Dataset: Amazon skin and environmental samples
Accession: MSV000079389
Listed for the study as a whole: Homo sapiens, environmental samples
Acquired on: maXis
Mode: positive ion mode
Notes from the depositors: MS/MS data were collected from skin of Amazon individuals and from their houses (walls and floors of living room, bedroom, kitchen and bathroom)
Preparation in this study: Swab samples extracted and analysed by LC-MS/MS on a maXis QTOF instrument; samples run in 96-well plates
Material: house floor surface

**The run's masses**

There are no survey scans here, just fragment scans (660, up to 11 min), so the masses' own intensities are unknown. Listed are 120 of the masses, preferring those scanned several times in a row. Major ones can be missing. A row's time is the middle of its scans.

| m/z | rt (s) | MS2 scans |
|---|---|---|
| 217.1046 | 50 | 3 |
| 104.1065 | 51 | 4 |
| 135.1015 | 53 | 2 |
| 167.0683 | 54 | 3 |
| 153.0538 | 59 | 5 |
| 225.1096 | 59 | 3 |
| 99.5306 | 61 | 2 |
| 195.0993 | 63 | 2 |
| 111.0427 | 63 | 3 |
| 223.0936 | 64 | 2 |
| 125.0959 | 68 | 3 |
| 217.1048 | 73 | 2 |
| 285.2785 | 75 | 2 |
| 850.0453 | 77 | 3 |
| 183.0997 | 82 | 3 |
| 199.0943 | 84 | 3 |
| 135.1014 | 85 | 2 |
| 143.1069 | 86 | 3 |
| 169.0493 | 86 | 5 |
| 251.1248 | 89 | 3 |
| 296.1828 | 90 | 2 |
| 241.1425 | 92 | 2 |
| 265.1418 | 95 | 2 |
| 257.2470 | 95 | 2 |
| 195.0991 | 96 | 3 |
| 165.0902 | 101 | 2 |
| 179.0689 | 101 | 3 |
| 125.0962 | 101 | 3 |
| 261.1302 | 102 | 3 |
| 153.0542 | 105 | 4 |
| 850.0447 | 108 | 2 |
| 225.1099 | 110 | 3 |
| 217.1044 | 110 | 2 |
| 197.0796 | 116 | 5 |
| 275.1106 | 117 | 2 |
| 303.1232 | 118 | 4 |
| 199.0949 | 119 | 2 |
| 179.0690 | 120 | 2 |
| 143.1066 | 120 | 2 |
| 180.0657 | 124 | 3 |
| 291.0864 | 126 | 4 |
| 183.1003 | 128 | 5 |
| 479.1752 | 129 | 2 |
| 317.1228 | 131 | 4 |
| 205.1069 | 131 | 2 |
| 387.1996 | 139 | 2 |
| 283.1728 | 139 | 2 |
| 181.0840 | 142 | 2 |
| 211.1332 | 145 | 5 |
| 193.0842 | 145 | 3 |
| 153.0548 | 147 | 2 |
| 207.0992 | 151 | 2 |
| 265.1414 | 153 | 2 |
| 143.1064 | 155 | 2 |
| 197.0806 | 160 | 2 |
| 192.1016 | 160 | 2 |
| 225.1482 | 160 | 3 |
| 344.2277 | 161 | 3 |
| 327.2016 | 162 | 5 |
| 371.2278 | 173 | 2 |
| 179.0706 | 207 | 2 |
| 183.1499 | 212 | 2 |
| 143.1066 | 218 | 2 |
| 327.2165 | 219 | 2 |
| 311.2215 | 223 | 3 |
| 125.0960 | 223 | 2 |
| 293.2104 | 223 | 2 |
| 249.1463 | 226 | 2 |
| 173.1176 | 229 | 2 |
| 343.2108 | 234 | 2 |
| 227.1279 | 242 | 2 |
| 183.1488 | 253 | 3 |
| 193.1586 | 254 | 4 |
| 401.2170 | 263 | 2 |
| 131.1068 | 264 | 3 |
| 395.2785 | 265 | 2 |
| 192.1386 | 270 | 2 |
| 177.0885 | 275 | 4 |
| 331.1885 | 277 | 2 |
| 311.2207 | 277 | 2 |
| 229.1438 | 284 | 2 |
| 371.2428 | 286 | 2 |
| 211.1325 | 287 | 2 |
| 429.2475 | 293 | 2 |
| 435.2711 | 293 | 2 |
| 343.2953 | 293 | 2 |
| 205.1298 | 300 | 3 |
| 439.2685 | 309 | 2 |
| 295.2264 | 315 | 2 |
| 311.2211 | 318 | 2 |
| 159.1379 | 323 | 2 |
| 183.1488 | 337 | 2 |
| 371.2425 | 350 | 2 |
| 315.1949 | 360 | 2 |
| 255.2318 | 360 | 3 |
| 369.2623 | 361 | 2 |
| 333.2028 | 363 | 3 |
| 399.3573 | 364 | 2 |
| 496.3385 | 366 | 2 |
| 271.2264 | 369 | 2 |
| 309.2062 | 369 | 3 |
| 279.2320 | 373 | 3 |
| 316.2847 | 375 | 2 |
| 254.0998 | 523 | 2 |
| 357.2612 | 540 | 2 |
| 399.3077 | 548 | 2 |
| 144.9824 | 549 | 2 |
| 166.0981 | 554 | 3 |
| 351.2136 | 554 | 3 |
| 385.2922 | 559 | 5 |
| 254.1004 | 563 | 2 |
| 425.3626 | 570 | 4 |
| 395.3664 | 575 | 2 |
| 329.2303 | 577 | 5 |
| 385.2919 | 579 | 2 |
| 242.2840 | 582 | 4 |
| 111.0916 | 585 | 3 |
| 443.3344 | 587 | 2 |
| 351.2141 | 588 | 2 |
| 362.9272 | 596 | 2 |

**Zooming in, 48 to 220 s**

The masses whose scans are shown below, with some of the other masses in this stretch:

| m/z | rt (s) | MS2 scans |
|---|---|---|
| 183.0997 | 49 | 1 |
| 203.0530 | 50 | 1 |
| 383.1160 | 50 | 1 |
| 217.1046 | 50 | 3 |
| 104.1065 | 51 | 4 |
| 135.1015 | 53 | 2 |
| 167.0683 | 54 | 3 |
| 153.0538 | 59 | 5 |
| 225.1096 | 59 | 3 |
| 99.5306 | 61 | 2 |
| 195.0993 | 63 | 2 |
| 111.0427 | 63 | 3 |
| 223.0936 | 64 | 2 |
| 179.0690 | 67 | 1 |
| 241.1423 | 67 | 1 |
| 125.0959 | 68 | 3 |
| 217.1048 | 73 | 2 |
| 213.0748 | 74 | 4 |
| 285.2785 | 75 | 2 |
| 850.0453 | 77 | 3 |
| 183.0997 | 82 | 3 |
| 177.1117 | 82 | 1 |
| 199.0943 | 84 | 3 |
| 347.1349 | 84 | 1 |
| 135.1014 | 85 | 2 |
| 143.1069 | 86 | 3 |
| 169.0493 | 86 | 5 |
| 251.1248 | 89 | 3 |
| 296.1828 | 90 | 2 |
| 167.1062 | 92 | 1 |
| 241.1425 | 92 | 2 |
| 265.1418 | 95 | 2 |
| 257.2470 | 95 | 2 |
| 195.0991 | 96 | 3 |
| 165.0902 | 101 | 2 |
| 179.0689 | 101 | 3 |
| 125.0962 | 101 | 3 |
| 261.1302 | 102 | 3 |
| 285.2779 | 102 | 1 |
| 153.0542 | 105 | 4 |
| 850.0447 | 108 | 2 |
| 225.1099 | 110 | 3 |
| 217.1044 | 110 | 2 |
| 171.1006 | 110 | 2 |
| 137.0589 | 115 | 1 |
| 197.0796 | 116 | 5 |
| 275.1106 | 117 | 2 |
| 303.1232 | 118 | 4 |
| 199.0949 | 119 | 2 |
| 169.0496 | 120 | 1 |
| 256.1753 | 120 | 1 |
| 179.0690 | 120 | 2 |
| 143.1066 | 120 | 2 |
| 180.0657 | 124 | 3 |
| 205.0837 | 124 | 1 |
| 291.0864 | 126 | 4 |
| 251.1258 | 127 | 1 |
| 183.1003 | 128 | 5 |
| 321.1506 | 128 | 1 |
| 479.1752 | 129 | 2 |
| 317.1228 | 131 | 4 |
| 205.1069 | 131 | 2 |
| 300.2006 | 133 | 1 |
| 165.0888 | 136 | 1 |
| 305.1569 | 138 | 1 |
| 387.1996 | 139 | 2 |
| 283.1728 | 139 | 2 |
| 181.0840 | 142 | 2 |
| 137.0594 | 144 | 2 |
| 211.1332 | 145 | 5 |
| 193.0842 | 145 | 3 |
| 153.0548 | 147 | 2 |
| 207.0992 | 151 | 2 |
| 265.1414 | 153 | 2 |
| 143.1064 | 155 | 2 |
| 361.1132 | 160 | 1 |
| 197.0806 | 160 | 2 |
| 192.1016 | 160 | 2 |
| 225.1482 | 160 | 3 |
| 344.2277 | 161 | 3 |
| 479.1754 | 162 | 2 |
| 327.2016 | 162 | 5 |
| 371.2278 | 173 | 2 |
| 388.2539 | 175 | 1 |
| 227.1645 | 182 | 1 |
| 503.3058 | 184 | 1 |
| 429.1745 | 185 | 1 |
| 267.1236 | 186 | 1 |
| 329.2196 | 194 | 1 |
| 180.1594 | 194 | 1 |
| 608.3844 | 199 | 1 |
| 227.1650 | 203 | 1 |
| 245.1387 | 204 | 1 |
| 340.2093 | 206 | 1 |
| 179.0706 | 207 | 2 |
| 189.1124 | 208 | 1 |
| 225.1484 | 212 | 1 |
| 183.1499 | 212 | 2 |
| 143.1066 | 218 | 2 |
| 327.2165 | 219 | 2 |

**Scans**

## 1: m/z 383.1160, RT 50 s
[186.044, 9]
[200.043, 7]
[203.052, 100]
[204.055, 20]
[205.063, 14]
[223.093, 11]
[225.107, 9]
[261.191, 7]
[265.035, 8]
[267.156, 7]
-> Best ion formula, uncertain: C12H24NaO12+. Confidence 0.75.
Fragment ions: 203.052 C6H12NaO6+ loss of C6H12O6

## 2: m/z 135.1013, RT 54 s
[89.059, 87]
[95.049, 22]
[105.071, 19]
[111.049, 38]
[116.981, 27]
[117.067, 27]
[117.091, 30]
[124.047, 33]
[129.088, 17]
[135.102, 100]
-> C6H15O3+; most likely C6H14O3 as [M+H]+. No structure assigned.

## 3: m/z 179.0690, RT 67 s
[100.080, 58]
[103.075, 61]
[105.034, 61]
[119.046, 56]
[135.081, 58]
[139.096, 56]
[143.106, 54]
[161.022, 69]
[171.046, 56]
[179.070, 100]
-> By mass alone: 135.081 C9H11O+. Formula: undetermined. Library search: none.

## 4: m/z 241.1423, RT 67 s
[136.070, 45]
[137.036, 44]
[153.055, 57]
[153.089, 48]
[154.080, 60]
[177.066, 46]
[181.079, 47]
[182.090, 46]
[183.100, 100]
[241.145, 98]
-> Best ion formula, uncertain: C13H21O4+. A better scan would help confirm this. Much of the strong signal is not assigned to this ion.

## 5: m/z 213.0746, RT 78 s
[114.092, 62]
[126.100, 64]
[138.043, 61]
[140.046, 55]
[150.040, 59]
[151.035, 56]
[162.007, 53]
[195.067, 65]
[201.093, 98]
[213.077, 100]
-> Losses from the precursor: C2H5NO2 to 138.043. Formula: undetermined. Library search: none.

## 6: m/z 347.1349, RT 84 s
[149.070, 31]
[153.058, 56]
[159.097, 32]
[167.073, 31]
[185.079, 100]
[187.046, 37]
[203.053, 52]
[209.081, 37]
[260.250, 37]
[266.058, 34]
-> Best ion formula, uncertain: C15H23O9+. A better scan would help confirm this. Much of the strong signal is not assigned to this ion.

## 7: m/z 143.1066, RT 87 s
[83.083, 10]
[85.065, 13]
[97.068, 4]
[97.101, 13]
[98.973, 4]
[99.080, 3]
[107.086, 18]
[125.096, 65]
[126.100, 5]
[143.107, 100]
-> Composition C8H15O2+; not identified further. Confidence 1.00. Class: Lactones.
Fragment ions: 143.107 C8H15O2+ (precursor); 125.096 C8H13O+ loss of H2O; 107.086 C8H11+ loss of 2 H2O; 99.080 C6H11O+ loss of C2H4O; 97.101 C7H13+ loss of CH2O2; 85.065 C5H9O+ loss of C3H6O

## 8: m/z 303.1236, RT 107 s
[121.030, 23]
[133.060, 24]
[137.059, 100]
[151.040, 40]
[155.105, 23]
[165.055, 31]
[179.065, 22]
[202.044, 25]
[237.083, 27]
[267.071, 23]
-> Best ion formula, uncertain: C17H19O5+. Much of the strong signal is not assigned to this ion.

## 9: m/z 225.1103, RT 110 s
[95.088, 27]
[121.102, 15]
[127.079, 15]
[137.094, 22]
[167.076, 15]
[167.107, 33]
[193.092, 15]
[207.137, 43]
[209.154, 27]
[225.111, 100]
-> Best ion formula, uncertain: C10H18NaO4+. A better scan would help confirm this. Much of the strong signal is not assigned to this ion.

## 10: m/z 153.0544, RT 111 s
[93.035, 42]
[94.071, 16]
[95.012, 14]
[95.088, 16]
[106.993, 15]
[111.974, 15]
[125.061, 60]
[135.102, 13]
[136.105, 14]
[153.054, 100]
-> Composition C8H9O3+; not identified further. A better scan would help confirm this.

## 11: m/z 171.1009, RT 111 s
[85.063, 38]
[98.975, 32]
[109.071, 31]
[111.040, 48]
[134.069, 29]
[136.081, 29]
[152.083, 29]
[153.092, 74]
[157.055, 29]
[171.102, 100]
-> Best ion formula, uncertain: C9H15O3+. Much of the strong signal is not assigned to this ion.

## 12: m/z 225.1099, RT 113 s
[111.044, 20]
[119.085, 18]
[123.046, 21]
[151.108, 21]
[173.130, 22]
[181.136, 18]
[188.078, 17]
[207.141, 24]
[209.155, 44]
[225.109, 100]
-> Best ion formula, uncertain: C10H18NaO4+. A better scan would help confirm this. Much of the strong signal is not assigned to this ion.

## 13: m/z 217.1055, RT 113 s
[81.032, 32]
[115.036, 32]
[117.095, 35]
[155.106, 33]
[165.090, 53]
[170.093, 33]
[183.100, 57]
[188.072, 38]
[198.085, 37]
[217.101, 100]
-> Formula: undetermined. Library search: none.

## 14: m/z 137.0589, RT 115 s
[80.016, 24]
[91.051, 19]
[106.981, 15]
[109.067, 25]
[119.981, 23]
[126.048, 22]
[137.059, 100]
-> Best ion formula, uncertain: C8H9O2+. A better scan would help confirm this.

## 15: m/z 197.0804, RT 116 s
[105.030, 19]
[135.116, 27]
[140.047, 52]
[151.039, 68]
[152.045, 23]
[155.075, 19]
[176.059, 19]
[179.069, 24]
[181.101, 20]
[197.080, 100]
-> Composition C10H13O4+; not identified further. Much of the strong signal is not assigned to this ion.

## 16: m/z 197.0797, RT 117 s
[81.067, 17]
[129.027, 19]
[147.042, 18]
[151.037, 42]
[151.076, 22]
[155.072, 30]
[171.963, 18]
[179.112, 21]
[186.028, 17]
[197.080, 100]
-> Composition C10H13O4+; not identified further. A better scan would help confirm this. Much of the strong signal is not assigned to this ion.

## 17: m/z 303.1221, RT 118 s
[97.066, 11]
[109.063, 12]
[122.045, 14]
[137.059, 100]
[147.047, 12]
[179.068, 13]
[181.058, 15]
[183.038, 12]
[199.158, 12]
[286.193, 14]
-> Best ion formula, uncertain: C17H19O5+. Much of the strong signal is not assigned to this ion.

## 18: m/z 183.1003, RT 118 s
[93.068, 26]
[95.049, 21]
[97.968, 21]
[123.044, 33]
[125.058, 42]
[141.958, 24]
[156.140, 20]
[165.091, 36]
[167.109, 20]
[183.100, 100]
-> Best ion formula, uncertain: C6H11N6O+. A better scan would help confirm this.

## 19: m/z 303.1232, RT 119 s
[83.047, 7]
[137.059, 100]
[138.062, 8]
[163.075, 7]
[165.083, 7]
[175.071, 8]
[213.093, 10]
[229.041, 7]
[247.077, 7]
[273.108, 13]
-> C17H19O5+; most likely C17H18O5 as [M+H]+. No structure assigned. Confidence 0.76.
Fragment ions: 163.075 C10H11O2+ loss of C7H8O3; 137.059 C8H9O2+ loss of C9H10O3

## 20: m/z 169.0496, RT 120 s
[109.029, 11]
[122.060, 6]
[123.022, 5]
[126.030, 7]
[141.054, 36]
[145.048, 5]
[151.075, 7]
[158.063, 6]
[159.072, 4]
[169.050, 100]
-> Composition C8H9O4+; not identified further.

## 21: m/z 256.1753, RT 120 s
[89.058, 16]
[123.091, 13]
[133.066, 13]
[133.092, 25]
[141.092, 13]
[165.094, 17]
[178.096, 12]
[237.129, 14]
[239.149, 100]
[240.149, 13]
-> Losses from the precursor: NH3 to 239.149. Formula: undetermined. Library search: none.

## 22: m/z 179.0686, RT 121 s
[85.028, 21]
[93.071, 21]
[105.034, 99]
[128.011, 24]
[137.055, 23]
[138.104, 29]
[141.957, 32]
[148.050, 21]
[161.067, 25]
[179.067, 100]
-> By mass alone: 93.071 C7H9+, 85.028 C4H5O2+. Formula: undetermined. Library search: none.

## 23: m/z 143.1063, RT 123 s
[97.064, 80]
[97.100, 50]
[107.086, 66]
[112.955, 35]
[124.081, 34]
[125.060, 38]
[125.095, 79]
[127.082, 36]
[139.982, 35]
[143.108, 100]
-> Composition C8H15O2+; not identified further.

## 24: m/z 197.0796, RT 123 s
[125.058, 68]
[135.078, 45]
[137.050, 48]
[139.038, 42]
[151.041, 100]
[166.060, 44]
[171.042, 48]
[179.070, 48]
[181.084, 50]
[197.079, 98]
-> Best ion formula, uncertain: C8H14NaO4+. This ion alone may not settle the call. Much of the strong signal is not assigned to this ion.

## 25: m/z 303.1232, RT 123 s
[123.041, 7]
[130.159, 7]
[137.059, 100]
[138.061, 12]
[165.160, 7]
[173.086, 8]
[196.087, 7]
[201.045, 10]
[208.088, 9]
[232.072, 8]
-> Best ion formula, uncertain: C17H19O5+. Confidence 0.90.
Fragment ions: 137.059 C8H9O2+ loss of C9H10O3

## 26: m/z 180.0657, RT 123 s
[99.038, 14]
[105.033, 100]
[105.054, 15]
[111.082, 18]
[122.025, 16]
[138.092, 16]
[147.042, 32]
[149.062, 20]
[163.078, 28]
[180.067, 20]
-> Tentatively Hippuric acid, O=C(O)CNC(=O)c1ccccc1 (C9H9NO3, [M+H]+). Much of the strong signal is not assigned to this ion.

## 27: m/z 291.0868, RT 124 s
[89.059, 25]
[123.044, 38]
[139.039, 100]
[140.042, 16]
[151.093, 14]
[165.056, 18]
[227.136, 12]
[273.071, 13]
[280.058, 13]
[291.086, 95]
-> Composition C15H15O6+; not identified further.

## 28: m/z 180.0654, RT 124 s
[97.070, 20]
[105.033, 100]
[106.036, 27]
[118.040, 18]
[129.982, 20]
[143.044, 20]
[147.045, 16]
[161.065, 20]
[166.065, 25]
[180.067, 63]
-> Losses from the precursor: C2H5NO2 to 105.033. By mass alone: 118.040 C6H4N3+. Formula: undetermined. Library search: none.

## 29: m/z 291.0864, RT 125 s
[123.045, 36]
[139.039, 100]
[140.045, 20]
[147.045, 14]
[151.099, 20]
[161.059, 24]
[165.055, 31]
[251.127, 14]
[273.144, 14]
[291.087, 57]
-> Composition C15H15O6+; not identified further. Confidence 1.00.
Fragment ions: 291.087 C15H15O6+ (precursor); 165.055 C9H9O3+ loss of C6H6O3; 161.059 C10H9O2+ loss of C5H6O4; 147.045 C9H7O2+ loss of C6H8O4; 139.039 C7H7O3+ loss of C8H8O3; 123.045 C7H7O2+ loss of C8H8O4
Chance of each structure for C15H14O6 [M+H]+: 24% epicatechin, Oc1cc(O)c2c(c1)OC(c1ccc(O)c(O)c1)C(O)C2; 4% 3`,4,4`,5,7-Pentahydroxyflavan, Oc1cc(O)c2c(c1)OC(c1ccc(O)c(O)c1)CC2O; 72% none of these

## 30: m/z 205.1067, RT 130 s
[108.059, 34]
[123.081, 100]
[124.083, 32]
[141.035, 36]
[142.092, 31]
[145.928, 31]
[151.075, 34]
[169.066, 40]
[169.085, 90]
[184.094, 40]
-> Best ion formula, uncertain: C9H17O5+. Much of the strong signal is not assigned to this ion.

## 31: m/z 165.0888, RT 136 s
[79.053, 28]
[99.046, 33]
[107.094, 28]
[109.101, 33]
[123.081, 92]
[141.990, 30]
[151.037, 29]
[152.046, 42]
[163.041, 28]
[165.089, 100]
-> Tentatively gamma-Octanolactone, CCCCC1CCC(=O)O1 (C8H14O2, [M+Na]+). Much of the strong signal is not assigned to this ion.

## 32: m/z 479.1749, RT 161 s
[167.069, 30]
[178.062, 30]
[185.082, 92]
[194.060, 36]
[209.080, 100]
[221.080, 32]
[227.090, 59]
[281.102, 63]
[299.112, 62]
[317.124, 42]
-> Likely Kelampayoside A, COc1cc(OC2OC(COC3OCC(O)(CO)C3O)C(O)C(O)C2O)cc(OC)c1OC or a close isomer (C20H30O13, [M+H]+). Confidence 0.85. Class: Organooxygen compounds.
Fragment ions: 317.124 C14H21O8+ loss of C6H10O5; 299.112 C14H19O7+ loss of C6H12O6; 281.102 C14H17O6+ loss of C6H14O7; 227.090 C11H15O5+; 221.080 C12H13O4+; 209.080 C11H13O4+; 185.082 C9H13O4+; 178.062 C10H10O3+•
Chance of each structure for C20H30O13 [M+H]+: 23% Kelampayoside A, COc1cc(OC2OC(COC3OCC(O)(CO)C3O)C(O)C(O)C2O)cc(OC)c1OC; 3% COc1cc(OC2OC(COC3OCC(O)C(O)C3O)C(O)C(O)C2O)cc(OC)c1OC; 74% none of these

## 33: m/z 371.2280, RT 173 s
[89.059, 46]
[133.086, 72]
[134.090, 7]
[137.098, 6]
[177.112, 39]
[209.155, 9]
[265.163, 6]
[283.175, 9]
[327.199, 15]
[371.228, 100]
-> Composition C16H35O9+; not identified further. Confidence 1.00. Class: Organooxygen compounds. May be an in-source fragment.
Fragment ions: 327.199 C14H31O8+ loss of C2H4O; 283.175 C12H27O7+ loss of C4H8O2; 265.163 C12H25O6+ loss of C4H10O3; 177.112 C8H17O4+ loss of C8H18O5; 133.086 C6H13O3+; 89.059 C4H9O2+

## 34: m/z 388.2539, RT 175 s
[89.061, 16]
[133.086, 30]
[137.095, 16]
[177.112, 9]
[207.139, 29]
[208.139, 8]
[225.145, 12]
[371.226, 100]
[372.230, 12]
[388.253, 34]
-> [M+NH4]+ of C16H34O9, probably Octaethylene glycol, OCCOCCOCCOCCOCCOCCOCCOCCO. Confidence 0.79. Class: Organooxygen compounds.
Fragment ions: 388.253 C16H38NO9+ (precursor); 371.226 C16H35O9+ loss of NH3; 207.139 C13H19O2+; 177.112 C8H17O4+ (piece *CCOCCOCCOCCO); 133.086 C6H13O3+ (piece *CCOCCOCCO); 89.061 C4H9O2+ (piece *CCOCCO)
Chance of each structure for C16H34O9 [M+NH4]+: 79% Octaethylene glycol, OCCOCCOCCOCCOCCOCCOCCOCCO; 21% none of these

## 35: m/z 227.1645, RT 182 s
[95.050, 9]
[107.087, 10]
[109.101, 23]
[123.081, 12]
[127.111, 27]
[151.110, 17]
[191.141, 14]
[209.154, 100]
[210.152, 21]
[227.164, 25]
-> Composition C13H23O3+; not identified further. Confidence 0.99.
Fragment ions: 227.164 C13H23O3+ (precursor); 209.154 C13H21O2+ loss of H2O; 127.111 C8H15O+ loss of C5H8O2; 123.081 C8H11O+ loss of C5H12O2; 109.101 C8H13+ loss of C5H10O3; 107.087 C8H11+ loss of C5H12O3; 95.050 C6H7O+ loss of C7H16O2

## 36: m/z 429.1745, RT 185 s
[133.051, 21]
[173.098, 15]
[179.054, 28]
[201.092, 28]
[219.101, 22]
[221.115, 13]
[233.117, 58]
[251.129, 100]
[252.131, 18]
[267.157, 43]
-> Composition C20H29O10+; not identified further. Confidence 0.94.
Fragment ions: 251.129 C14H19O4+ loss of C6H10O6; 233.117 C14H17O3+ loss of C6H12O7; 219.101 C13H15O3+; 201.092 C13H13O2+; 179.054 C6H11O6+

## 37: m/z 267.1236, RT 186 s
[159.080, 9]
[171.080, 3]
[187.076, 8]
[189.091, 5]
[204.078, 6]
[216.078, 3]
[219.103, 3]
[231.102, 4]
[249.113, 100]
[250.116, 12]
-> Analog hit: Citrinin | CC1=c2c(C)c(O)c(C(=O)O)c(O)c2=COC1C | [M+H]+ | delta +16.0313 | +CH4. 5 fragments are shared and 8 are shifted. That gives C14H18O5 ([M+H]+). The formula is firmer than the structure.
Fragment ions: 249.113 C14H17O4+ loss of H2O; 231.102 C14H15O3+ loss of 2 H2O; 219.103 C13H15O3+ loss of CH4O2; 189.091 C12H13O2+ loss of C2H6O3; 187.076 C12H11O2+; 159.080 C11H11O+ loss of C3H8O4

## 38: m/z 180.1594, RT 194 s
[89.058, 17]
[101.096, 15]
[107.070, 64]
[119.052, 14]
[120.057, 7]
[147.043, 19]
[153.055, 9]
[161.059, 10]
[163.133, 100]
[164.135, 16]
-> Best ion formula, uncertain: C8H22NO3+. Confidence 0.85.
Fragment ions: 163.133 C8H19O3+ loss of NH3; 107.070 C4H11O3+ loss of C4H11N; 101.096 C6H13O+

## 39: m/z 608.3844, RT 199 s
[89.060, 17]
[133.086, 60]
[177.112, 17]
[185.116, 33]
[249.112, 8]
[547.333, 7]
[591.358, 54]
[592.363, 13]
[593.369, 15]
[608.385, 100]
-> [M+NH4]+ of C26H54O14: HO-PEG13-OH, OCCOCCOCCOCCOCCOCCOCCOCCOCCOCCOCCOCCOCCO. Confidence 1.00.
Fragment ions: 608.385 C26H58NO14+ (precursor); 591.358 C26H55O14+ loss of NH3; 547.333 C24H51O13+ (piece *OCCOCCOCCOCCOCCOCCOCCOCCOCCOCCOCCOCCO); 249.112 C14H17O4+; 177.112 C8H17O4+ (piece *CCOCCOCCOCCO); 133.086 C6H13O3+ (piece *CCOCCOCCO); 89.060 C4H9O2+ (piece *CCOCCO)
Chance of each structure for C26H54O14 [M+NH4]+: 100% HO-PEG13-OH, OCCOCCOCCOCCOCCOCCOCCOCCOCCOCCOCCOCCOCCO; 0% none of these

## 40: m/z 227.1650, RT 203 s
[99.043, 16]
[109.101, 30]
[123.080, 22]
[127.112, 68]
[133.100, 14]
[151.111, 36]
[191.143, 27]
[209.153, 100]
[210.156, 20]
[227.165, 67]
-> Composition C13H23O3+; not identified further. Confidence 1.00.
Fragment ions: 227.165 C13H23O3+ (precursor); 209.153 C13H21O2+ loss of H2O; 191.143 C13H19O+ loss of 2 H2O; 151.111 C10H15O+ loss of C3H8O2; 127.112 C8H15O+ loss of C5H8O2; 123.080 C8H11O+ loss of C5H12O2; 109.101 C8H13+ loss of C5H10O3

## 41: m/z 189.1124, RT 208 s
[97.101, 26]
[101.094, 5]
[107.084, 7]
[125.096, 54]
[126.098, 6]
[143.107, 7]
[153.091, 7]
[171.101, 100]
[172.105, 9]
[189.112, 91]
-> [M+H]+, C9H16O4, O=C(O)CCCCCCCC(=O)O, Azelaic acid [level 2].
Fragment ions: 189.112 C9H17O4+ (precursor); 171.101 C9H15O3+ loss of H2O; 153.091 C9H13O2+ loss of 2 H2O; 143.107 C8H15O2+ loss of CH2O2; 125.096 C8H13O+ loss of CH2O2 + H2O; 97.101 C7H13+ loss of C2H4O4

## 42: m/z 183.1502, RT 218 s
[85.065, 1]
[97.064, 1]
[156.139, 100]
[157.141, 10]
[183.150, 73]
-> C10H19N2O+; most likely C10H18N2O as [M+H]+. No structure assigned. Confidence 0.99.
Fragment ions: 183.150 C10H19N2O+ (precursor); 156.139 C9H18NO+ loss of HCN

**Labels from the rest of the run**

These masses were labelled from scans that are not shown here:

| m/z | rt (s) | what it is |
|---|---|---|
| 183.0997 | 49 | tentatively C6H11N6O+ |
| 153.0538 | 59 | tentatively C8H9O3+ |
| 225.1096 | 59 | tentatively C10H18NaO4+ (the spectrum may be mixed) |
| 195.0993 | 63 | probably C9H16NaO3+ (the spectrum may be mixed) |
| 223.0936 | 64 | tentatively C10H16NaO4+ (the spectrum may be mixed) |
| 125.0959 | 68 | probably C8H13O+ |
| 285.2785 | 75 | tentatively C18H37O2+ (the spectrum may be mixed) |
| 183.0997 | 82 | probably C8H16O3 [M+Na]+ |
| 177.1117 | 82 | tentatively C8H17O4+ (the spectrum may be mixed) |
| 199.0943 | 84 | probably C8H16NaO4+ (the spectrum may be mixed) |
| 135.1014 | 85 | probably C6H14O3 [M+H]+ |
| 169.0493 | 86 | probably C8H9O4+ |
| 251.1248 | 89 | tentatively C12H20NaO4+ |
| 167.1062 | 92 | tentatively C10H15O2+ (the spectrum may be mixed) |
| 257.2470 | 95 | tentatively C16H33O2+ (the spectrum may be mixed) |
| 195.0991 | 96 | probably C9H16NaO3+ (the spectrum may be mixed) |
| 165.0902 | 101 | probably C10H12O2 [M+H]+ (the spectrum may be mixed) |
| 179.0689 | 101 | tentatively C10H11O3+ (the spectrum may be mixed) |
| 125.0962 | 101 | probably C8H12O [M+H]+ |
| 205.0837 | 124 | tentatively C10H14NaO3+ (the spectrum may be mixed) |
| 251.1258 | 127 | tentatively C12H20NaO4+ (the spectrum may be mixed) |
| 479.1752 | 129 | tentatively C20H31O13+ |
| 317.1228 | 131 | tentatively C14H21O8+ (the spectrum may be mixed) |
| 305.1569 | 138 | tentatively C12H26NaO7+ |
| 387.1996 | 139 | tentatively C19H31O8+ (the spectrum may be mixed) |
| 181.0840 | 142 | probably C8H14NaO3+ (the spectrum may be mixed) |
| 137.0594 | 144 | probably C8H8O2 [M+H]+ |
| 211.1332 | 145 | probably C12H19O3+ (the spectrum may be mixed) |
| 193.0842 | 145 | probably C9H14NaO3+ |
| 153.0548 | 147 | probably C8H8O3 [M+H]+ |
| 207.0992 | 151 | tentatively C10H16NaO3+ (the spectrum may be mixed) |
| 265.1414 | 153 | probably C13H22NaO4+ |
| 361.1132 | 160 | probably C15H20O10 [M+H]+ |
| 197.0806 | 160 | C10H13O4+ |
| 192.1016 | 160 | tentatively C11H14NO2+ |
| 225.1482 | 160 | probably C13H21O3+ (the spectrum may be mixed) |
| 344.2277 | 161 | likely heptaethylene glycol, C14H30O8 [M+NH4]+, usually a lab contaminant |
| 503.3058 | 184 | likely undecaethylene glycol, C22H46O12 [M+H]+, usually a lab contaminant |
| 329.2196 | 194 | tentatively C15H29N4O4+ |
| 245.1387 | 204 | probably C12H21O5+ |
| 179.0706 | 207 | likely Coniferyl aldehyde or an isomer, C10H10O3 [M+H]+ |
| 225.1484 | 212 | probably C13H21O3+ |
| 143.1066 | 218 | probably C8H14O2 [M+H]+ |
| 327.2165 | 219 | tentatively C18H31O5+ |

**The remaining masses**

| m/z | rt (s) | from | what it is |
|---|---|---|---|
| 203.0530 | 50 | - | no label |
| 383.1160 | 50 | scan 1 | tentatively C12H24NaO12+ |
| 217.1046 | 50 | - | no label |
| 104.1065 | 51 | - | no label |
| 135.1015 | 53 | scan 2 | probably C6H14O3 [M+H]+ |
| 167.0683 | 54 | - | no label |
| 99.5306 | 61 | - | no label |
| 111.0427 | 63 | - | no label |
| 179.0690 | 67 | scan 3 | no label |
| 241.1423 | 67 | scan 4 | tentatively C13H21O4+ (the spectrum may be mixed) |
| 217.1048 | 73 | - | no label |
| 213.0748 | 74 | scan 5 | no label |
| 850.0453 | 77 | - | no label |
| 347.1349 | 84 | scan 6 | tentatively C15H23O9+ (the spectrum may be mixed) |
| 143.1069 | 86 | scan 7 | C8H15O2+ |
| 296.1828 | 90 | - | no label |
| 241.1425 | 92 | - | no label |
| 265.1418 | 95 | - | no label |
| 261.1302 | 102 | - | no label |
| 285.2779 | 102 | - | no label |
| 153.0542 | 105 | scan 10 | probably C8H9O3+ |
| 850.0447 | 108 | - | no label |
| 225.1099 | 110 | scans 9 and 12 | tentatively C10H18NaO4+ (the spectrum may be mixed) |
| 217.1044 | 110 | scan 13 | no label |
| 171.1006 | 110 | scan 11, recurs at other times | tentatively C9H15O3+ (the spectrum may be mixed) (perhaps background, or a peak's tail) |
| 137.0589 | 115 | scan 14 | tentatively C8H9O2+ |
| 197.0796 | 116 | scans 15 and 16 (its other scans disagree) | probably C10H13O4+ (the spectrum may be mixed) |
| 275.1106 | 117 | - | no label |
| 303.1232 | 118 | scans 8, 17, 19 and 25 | probably C17H18O5 [M+H]+ |
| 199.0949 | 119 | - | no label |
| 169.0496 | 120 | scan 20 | probably C8H9O4+ |
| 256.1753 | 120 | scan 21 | no label |
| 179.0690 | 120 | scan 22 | no label |
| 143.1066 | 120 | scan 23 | probably C8H15O2+ |
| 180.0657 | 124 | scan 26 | tentatively Hippuric acid, C9H9NO3 [M+H]+ (the spectrum may be mixed) |
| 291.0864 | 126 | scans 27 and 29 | probably C15H15O6+ |
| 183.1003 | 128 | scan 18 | tentatively C6H11N6O+ |
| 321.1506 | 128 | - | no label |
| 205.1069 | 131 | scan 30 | tentatively C9H17O5+ (the spectrum may be mixed) |
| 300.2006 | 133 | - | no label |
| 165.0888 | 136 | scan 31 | tentatively gamma-Octanolactone, C8H14O2 [M+Na]+ (the spectrum may be mixed) |
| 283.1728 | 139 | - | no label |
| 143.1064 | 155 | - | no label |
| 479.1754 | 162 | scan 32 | likely Kelampayoside A or an isomer, C20H30O13 [M+H]+ |
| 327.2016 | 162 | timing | probably [M+H]+ of the molecule that gives 344.2277 (likely heptaethylene glycol), usually a lab contaminant |
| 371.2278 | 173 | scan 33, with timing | probably [M+H]+ of the molecule that gives 388.2539 (likely Octaethylene glycol), usually a lab contaminant |
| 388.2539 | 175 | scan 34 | likely Octaethylene glycol, C16H34O9 [M+NH4]+, usually a lab contaminant |
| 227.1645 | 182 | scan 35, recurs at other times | C13H23O3+ (perhaps background, or a peak's tail) |
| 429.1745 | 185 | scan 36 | C20H29O10+ |
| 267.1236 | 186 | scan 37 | probably C14H18O5 [M+H]+ |
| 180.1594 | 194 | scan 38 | tentatively C8H22NO3+ |
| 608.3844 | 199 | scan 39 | HO-PEG13-OH, C26H54O14 [M+NH4]+, usually a lab contaminant |
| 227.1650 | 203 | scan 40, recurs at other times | C13H23O3+ (perhaps background, or a peak's tail) |
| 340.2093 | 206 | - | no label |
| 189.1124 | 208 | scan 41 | putatively Azelaic acid, C9H16O4 [M+H]+ |
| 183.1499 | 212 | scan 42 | probably C10H18N2O [M+H]+ |

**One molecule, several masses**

- At 161 s, 2 masses probably come from one molecule, likely heptaethylene glycol (C14H30O8), usually a lab contaminant: 344.2277 [M+NH4]+ and 327.2016 [M+H]+.
- At 175 s, 2 masses probably come from one molecule, likely Octaethylene glycol (C16H34O9), usually a lab contaminant: 388.2539 [M+NH4]+ and 371.2278 [M+H]+.